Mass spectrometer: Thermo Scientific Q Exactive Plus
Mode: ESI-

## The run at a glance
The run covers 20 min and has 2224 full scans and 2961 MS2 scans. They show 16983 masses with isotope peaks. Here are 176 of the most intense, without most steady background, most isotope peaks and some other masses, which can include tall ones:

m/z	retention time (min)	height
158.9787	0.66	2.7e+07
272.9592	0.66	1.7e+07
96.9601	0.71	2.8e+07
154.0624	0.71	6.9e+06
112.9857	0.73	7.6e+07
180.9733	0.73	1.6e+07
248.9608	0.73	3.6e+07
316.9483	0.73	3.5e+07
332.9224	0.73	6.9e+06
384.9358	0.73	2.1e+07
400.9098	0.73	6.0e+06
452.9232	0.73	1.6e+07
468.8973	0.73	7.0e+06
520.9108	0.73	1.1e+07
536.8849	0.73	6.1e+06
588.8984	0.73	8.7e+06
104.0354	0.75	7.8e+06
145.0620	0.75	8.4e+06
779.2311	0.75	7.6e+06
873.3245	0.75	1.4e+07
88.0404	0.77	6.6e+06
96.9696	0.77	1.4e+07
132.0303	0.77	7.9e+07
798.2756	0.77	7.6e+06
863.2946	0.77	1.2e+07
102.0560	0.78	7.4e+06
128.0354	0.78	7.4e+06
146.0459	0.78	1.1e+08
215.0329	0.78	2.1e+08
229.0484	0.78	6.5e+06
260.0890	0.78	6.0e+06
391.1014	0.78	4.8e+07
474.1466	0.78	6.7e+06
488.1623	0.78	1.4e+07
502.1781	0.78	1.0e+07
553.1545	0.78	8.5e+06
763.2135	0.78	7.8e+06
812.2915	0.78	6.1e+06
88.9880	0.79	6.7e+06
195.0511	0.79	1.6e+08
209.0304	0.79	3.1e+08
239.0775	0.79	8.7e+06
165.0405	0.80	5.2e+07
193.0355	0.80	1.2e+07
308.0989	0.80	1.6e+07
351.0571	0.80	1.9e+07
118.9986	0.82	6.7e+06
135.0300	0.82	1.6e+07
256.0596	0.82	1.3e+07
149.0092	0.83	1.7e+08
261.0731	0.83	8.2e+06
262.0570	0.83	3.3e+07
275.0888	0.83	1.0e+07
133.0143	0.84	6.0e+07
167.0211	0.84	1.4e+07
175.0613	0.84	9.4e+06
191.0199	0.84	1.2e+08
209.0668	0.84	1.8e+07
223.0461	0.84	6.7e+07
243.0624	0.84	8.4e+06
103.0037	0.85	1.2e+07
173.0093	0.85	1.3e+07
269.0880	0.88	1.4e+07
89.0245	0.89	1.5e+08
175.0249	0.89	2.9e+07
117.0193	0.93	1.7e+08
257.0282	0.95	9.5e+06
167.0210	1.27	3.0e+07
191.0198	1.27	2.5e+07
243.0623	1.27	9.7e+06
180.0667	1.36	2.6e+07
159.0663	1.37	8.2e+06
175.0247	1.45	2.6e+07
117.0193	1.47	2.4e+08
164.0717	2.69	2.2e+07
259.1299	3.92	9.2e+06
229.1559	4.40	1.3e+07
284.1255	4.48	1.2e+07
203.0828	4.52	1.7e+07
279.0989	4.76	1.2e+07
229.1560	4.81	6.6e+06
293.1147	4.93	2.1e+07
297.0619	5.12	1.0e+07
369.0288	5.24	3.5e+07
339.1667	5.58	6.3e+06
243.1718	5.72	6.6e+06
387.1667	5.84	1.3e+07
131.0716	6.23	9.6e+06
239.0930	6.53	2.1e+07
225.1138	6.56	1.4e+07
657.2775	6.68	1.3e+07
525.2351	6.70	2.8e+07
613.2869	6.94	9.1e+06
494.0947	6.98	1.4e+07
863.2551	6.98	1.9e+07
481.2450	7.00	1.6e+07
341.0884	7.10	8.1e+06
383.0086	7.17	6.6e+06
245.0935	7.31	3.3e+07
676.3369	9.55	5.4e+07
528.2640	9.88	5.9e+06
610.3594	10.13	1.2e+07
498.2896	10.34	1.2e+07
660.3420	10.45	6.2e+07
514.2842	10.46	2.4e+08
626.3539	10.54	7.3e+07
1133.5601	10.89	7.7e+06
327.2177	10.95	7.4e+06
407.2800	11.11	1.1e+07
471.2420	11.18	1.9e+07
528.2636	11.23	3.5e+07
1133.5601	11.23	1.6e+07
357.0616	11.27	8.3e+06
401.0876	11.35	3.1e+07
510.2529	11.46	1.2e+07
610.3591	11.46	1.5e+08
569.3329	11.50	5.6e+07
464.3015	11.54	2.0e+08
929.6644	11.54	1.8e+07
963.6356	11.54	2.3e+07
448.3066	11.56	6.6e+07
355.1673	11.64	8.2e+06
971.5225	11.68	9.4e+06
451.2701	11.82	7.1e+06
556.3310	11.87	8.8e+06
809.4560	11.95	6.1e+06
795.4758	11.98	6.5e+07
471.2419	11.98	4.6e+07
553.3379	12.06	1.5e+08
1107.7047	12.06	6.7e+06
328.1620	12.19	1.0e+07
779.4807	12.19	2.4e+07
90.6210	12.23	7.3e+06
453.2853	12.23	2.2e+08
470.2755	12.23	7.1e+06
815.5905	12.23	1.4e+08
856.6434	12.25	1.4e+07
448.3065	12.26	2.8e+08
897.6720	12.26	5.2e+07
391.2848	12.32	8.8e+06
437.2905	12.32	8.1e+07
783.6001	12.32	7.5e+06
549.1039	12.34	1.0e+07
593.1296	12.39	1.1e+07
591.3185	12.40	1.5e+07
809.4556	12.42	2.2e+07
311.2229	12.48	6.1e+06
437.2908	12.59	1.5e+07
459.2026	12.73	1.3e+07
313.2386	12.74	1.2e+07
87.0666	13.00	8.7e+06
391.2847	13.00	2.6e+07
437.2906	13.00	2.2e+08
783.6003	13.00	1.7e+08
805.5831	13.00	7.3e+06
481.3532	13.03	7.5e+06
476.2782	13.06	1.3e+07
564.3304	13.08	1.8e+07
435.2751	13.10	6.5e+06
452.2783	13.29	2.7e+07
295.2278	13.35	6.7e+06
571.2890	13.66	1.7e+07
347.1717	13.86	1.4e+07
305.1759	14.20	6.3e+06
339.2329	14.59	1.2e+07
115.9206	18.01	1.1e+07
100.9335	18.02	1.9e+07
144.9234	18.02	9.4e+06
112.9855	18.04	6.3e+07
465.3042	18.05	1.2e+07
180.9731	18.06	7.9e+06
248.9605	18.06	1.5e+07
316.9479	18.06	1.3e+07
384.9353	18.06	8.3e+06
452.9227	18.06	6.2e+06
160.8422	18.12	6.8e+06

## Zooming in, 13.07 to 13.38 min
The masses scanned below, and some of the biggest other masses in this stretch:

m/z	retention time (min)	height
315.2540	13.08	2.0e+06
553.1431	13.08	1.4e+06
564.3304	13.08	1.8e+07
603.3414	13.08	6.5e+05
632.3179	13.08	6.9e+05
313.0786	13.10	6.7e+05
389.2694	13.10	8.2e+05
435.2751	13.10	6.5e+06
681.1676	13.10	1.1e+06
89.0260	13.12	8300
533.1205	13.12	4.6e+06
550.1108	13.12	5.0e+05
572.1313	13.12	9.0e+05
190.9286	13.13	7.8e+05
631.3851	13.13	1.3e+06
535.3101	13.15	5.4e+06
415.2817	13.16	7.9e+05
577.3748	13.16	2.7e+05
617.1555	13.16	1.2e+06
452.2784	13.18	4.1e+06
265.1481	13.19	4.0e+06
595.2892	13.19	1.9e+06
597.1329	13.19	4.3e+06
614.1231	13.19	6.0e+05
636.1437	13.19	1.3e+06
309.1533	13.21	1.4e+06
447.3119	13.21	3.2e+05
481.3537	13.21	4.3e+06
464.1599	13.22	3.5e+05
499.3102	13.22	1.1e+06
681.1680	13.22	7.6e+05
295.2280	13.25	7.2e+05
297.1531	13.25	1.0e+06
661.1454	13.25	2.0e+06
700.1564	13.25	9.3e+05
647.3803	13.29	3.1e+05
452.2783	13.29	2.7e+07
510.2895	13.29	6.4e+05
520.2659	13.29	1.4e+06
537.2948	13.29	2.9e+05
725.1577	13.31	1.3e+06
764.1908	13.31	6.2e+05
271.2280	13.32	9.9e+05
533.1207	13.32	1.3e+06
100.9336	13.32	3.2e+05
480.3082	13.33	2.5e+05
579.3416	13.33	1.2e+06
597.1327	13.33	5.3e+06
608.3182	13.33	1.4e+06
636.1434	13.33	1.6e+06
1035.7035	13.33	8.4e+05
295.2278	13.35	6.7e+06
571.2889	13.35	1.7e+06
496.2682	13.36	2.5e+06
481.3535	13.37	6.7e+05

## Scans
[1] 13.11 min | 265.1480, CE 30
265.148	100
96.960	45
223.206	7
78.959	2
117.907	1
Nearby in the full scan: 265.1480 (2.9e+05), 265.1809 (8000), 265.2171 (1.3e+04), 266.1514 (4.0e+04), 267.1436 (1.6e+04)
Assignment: C12H25O4S-; most likely C12H26O4S as [M-H]-. No structure assigned. Class: Organic sulfuric acids and derivatives.
Annotated peaks: 96.960 HO4S-; 265.148 precursor

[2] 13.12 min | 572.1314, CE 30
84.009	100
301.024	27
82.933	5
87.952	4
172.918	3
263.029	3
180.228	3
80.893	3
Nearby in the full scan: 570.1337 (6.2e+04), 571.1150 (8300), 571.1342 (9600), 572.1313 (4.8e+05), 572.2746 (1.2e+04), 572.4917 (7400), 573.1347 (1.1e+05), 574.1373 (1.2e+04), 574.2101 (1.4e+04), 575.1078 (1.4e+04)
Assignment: Fragments with one fitting formula: 84.009 C3H2NO2-. Ranked ion formulas (unconfirmed): C16H30NO21-, score 0.24. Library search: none.

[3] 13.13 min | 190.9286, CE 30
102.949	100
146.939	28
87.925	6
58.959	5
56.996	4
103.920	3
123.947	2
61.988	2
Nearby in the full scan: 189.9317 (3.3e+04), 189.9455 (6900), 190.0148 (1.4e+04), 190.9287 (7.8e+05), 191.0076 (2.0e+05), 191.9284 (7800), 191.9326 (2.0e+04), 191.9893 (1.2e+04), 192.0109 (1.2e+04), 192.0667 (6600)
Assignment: Likely inorganic or metal-containing ion.

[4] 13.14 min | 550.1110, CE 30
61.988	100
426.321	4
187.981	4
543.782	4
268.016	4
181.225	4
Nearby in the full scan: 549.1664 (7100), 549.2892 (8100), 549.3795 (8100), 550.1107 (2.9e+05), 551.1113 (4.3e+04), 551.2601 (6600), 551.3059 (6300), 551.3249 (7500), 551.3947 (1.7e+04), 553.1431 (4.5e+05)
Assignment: Ranked ion formulas (unconfirmed): C26H20N3O11-, score 0.17. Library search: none.

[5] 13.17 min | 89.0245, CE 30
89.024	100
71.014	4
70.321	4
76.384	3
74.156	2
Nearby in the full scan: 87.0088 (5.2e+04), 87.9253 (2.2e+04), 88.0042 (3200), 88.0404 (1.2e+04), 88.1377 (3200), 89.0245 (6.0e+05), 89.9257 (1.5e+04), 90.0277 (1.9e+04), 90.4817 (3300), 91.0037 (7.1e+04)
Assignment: Composition C3H5O3-; not identified further. This scan alone may not settle the call.

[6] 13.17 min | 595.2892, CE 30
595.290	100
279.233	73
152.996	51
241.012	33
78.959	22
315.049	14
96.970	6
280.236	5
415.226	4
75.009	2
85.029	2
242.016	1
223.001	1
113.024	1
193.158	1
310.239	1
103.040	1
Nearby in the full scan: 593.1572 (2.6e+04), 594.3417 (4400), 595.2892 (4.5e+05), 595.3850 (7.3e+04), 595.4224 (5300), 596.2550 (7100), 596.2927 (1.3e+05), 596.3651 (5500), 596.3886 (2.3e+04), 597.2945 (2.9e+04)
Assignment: Fragments are those of a lysophosphatidylinositol. Mass fits LPI 18:2, C27H49O12P, as [M-H]-.
Annotated peaks: 78.959 O3P-; 96.970 H2O4P-; 152.996 C3H6O5P-; 241.012 C6H10O8P-; 279.233 C18H31O2-; 315.049 C9H16O10P-; 415.226 C21H36O6P-; 595.290 precursor

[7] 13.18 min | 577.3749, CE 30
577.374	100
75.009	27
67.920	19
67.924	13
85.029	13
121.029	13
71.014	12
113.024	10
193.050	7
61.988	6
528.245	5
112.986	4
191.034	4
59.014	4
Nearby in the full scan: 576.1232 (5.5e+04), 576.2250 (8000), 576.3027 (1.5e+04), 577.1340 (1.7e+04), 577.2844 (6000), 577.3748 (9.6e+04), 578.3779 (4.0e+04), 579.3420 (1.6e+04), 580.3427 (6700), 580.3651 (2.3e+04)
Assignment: Best ion formula, uncertain: C33H53O8-.
Annotated peaks: 59.014 C2H3O2-; 71.014 C3H3O2-; 75.009 C2H3O3-; 85.029 C4H5O2-; 113.024 C5H5O3-; 121.029 C7H5O2-; 191.034 C10H7O4-; 193.050 C10H9O4-; 577.374 precursor

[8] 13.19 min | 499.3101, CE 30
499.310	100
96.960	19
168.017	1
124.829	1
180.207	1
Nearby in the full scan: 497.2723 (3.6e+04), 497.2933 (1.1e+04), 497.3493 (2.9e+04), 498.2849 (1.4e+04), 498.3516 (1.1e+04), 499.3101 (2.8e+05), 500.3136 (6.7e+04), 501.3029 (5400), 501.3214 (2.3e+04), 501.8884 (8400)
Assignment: C27H47O6S-; most likely C27H48O6S as [M-H]-. No structure assigned. Class: Steroids and steroid derivatives.
Annotated peaks: 96.960 HO4S-; 499.310 precursor
Candidates for C27H48O6S [M-H]-, with the chance of each: 0.18 CC(C)CCCC(C)C1CCC2C3CC(O)C4(O)CC(OS(=O)(=O)O)CCC4(C)C3CCC12C; 0.11 CC(C)C(CCC(C)C1CCC2C3C(O)CC4CC(O)CCC4(C)C3CCC12C)OS(=O)(=O)O; 0.06 CC(CCC(O)(OS(=O)(=O)O)C(C)C)C1CCC2C3C(O)CC4CCCCC4(C)C3CCC12C; 0.65 other

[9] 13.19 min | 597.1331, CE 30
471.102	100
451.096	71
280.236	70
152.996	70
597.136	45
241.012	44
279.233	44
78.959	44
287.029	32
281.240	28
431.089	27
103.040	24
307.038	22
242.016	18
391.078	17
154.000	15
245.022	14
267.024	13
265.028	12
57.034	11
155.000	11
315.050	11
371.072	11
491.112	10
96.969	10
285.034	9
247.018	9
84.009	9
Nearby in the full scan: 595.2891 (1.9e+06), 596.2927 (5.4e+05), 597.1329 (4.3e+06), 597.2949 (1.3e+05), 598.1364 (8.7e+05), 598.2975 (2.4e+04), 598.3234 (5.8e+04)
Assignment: Fragments with one fitting formula: 103.040 C4H7O3-, 84.009 C3H2NO2-, 57.034 C3H5O-. No confident formula. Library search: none.

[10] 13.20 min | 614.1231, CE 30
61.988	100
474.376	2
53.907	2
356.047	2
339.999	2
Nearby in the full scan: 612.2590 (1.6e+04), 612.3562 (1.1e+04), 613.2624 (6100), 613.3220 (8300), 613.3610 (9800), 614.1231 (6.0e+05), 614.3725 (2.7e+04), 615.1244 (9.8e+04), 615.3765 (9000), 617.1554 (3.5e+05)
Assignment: Ranked ion formulas (unconfirmed): C32H25NO10P-, score 0.12. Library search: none.

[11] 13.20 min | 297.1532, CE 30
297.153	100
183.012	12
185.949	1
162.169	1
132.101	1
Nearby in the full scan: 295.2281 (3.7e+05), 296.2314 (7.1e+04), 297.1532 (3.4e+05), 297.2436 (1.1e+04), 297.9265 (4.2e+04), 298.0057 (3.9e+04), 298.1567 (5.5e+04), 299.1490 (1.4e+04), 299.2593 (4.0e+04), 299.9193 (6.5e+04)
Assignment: C16H25O3S-; most likely C16H26O3S as [M-H]-. No structure assigned.
Annotated peaks: 183.012 C8H7O3S-; 297.153 precursor

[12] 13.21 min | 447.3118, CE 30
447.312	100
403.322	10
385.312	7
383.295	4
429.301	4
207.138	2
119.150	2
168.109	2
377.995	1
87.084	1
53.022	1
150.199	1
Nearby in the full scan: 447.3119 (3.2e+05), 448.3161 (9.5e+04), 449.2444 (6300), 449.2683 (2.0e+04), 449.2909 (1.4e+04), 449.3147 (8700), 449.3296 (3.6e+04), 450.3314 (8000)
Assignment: C27H43O5-; most likely C27H44O5 as [M-H]-. No structure assigned. Class: Steroids and steroid derivatives.
Annotated peaks: 383.295 C26H39O2- (loss of CH2O2 + H2O); 385.312 C26H41O2- (loss of CH2O3); 403.322 C26H43O3- (loss of CO2); 429.301 C27H41O4- (loss of H2O); 447.312 precursor
Candidates for C27H44O5 [M-H]-, with the chance of each: 0.08 CC(=CCCC(C)C1CCC2C3C(O)CC4CC(O)CCC4(C)C3CC(O)C12C)C(=O)O; 0.08 Paniculogenin, CC1COC2(OC3CC4C5CC(O)C6CC(O)CCC6(C)C5CCC4(C)C3C2C)C(O)C1; 0.84 other

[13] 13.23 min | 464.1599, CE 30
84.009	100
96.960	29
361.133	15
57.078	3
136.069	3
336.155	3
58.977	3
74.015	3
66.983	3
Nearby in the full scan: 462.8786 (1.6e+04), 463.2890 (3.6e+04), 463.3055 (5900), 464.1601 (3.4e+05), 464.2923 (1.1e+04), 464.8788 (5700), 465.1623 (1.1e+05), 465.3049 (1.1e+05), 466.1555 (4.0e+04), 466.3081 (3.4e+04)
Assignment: Ranked ion formulas (unconfirmed): C19H30NO10S-, score 0.58. If right, neutral C19H31NO10S, [M-H]-. Assuming C19H30NO10S-: peaks explained: 361.133 C16H25O7S-, 96.960 HO4S-, 84.009 C3H2NO2-. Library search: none.

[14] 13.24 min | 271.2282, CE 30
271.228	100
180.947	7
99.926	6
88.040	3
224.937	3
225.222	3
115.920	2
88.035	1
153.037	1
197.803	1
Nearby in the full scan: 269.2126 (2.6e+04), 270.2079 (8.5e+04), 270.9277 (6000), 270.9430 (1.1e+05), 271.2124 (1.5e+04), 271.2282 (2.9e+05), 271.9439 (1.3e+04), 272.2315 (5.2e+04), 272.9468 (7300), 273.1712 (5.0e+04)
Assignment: Composition C16H31O3-; not identified further.

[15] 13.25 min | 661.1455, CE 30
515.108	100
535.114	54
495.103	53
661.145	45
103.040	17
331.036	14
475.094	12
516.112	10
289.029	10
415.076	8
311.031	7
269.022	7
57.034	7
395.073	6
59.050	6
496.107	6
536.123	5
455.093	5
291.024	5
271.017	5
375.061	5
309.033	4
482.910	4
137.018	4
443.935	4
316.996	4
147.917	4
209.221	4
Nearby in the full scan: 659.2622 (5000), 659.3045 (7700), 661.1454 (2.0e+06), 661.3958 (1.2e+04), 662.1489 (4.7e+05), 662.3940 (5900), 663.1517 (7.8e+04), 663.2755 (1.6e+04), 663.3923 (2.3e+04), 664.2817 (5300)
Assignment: Fragments with one fitting formula: 103.040 C4H7O3-, 59.050 C3H7O-, 57.034 C3H5O-. No confident formula. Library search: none.

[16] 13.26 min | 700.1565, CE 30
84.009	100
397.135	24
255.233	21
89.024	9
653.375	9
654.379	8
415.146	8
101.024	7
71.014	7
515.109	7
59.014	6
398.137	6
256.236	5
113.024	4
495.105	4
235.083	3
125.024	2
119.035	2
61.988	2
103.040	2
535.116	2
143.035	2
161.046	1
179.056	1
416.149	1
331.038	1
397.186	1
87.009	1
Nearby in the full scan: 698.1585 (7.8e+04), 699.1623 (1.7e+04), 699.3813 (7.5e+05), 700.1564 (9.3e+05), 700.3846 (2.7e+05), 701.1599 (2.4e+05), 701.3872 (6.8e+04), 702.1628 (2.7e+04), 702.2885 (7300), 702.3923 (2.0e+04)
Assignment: Fragments with one fitting formula: 101.024 C4H5O3-, 89.024 C3H5O3-, 84.009 C3H2NO2-, 71.014 C3H3O2-, 59.014 C2H3O2-. Ranked ion formulas (unconfirmed): C25H34NO22-, score 0.21. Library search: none.

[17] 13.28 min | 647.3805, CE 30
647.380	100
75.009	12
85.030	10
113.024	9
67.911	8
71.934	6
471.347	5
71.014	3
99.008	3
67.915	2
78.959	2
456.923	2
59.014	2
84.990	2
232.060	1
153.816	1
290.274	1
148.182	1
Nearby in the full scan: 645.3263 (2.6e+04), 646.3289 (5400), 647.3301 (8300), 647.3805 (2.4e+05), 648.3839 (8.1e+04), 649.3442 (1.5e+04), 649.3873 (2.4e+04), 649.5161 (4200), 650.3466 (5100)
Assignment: C36H55O10-; most likely C36H56O10 as [M-H]-. No structure assigned.
Annotated peaks: 59.014 C2H3O2-; 71.014 C3H3O2-; 75.009 C2H3O3-; 85.030 C4H5O2-; 99.008 C4H3O3-; 113.024 C5H5O3-; 232.060 C9H12O7-•; 471.347 C30H47O4-; 647.380 precursor
Candidates for C36H56O10 [M-H]-, with the chance of each: 0.31 CC1(C)CCC2(C(=O)O)CCC3(C)C(=CCC4C5(C)CCC(OC6OC(C(=O)O)C(O)C(O)C6O)C(C)(CO)C5CCC43C)C2C1; 0.03 CC1(C)CCC2(C(=O)O)CCC3(C)C(=CCC4C5(C)CC(O)C(OC6OC(C(=O)O)C(O)C(O)C6O)C(C)(C)C5CCC43C)C2C1; 0.66 other

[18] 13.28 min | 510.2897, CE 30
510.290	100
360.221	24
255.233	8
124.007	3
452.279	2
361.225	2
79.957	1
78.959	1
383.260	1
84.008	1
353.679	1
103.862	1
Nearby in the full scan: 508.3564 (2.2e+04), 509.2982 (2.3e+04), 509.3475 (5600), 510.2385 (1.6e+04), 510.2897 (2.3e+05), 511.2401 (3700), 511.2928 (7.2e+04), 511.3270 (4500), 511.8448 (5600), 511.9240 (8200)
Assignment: Ranked ion formulas (unconfirmed): C27H44NO6S-, score 0.75. If right, neutral C27H45NO6S, [M-H]-. Assuming C27H44NO6S-: assigned product ions: 383.260 C25H35O3-, 360.221 C18H34NO4S-, 255.233 C16H31O2-, 124.007 C2H6NO3S-. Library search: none.

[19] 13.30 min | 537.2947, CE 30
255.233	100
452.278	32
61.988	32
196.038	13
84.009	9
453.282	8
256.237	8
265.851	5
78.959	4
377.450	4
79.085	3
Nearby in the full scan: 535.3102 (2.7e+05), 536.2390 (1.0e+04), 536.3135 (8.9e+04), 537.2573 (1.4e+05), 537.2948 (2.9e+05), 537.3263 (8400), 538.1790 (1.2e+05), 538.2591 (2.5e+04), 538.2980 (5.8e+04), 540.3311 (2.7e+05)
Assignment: Fragments with one fitting formula: 84.009 C3H2NO2-. Ranked ion formulas (unconfirmed): C24H46N2O9P-, score 0.33. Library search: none.

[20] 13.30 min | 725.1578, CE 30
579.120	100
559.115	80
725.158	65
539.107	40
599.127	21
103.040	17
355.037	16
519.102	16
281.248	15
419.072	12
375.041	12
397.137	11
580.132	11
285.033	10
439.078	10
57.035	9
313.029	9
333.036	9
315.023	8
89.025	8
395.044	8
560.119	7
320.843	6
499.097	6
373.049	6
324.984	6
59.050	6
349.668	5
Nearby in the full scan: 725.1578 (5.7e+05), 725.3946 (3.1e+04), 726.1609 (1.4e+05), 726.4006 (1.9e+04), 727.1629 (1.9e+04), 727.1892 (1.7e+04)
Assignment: Best ion formula, uncertain: C31H33O20-.
Annotated peaks: 57.035 C3H5O-; 59.050 C3H7O-; 89.025 C3H5O3-; 103.040 C4H7O3-; 375.041 C10H15O15-; 559.115 C19H27O19-; 579.120 C22H27O18-; 599.127 C25H27O17-; 725.158 precursor

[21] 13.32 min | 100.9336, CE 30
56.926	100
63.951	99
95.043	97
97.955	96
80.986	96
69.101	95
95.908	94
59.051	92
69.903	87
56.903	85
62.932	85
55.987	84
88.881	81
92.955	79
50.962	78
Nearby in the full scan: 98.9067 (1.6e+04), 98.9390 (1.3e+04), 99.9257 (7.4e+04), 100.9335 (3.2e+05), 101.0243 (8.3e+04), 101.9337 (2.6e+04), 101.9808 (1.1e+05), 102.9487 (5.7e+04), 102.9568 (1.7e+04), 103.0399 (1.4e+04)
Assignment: Likely inorganic or metal-containing ion.

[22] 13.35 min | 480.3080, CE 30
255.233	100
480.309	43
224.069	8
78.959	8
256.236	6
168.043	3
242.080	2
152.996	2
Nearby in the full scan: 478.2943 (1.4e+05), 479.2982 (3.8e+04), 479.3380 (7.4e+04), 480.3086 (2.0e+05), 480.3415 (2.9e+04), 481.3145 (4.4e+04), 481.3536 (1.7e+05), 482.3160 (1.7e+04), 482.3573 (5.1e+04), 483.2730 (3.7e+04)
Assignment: Composition C23H47NO7P-; not identified further. Class: Glycerophospholipids.
Annotated peaks: 78.959 O3P-; 224.069 C7H15NO5P-; 255.233 C16H31O2-; 480.309 precursor

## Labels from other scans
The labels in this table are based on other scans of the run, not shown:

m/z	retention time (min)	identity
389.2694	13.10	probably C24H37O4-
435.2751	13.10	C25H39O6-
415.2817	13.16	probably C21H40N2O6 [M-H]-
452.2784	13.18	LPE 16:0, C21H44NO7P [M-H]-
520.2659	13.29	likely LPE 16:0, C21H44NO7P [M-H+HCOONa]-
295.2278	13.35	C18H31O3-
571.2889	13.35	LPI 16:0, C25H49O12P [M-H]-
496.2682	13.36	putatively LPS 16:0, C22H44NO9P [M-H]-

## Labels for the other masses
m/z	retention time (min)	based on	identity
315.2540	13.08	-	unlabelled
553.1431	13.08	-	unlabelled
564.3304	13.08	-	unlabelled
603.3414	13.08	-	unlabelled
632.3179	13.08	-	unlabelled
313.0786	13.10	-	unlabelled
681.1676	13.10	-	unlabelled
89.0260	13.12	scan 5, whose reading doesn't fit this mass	unlabelled
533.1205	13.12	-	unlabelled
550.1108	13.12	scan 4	unlabelled
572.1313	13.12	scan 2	unlabelled
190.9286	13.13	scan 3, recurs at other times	probably an inorganic or metal-containing ion (perhaps background, or a peak's tail)
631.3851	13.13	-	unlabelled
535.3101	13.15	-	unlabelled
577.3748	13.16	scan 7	tentatively C33H53O8-
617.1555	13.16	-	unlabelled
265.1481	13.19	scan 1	probably C12H26O4S [M-H]-
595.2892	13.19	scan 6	LPI 18:2, C27H49O12P [M-H]-
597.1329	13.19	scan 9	unlabelled
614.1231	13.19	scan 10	unlabelled
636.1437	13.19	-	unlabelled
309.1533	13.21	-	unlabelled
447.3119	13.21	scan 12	probably C27H44O5 [M-H]-
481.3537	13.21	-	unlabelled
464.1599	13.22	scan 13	unlabelled
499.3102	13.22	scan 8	probably C27H48O6S [M-H]-
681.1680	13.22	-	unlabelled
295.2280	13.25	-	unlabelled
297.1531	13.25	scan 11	probably C16H26O3S [M-H]-
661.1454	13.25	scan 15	unlabelled
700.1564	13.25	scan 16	unlabelled
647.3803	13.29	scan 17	probably C36H56O10 [M-H]-
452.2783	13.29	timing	probably [M-H]- of the molecule that gives 520.2659 (likely LPE 16:0)
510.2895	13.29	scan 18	unlabelled
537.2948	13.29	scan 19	unlabelled
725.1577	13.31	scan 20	tentatively C31H33O20-
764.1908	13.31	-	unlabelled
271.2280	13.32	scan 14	probably C16H31O3-
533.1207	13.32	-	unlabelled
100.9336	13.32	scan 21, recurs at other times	probably an inorganic or metal-containing ion (perhaps background, or a peak's tail)
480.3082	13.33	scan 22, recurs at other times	C23H47NO7P- (perhaps background, or a peak's tail)
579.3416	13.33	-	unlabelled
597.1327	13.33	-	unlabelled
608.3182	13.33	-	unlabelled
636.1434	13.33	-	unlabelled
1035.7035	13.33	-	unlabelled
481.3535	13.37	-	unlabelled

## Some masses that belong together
- At 13.29 min, 2 masses probably come from one molecule, likely LPE 16:0 (C21H44NO7P): 520.2659 [M-H+HCOONa]- and 452.2783 [M-H]-.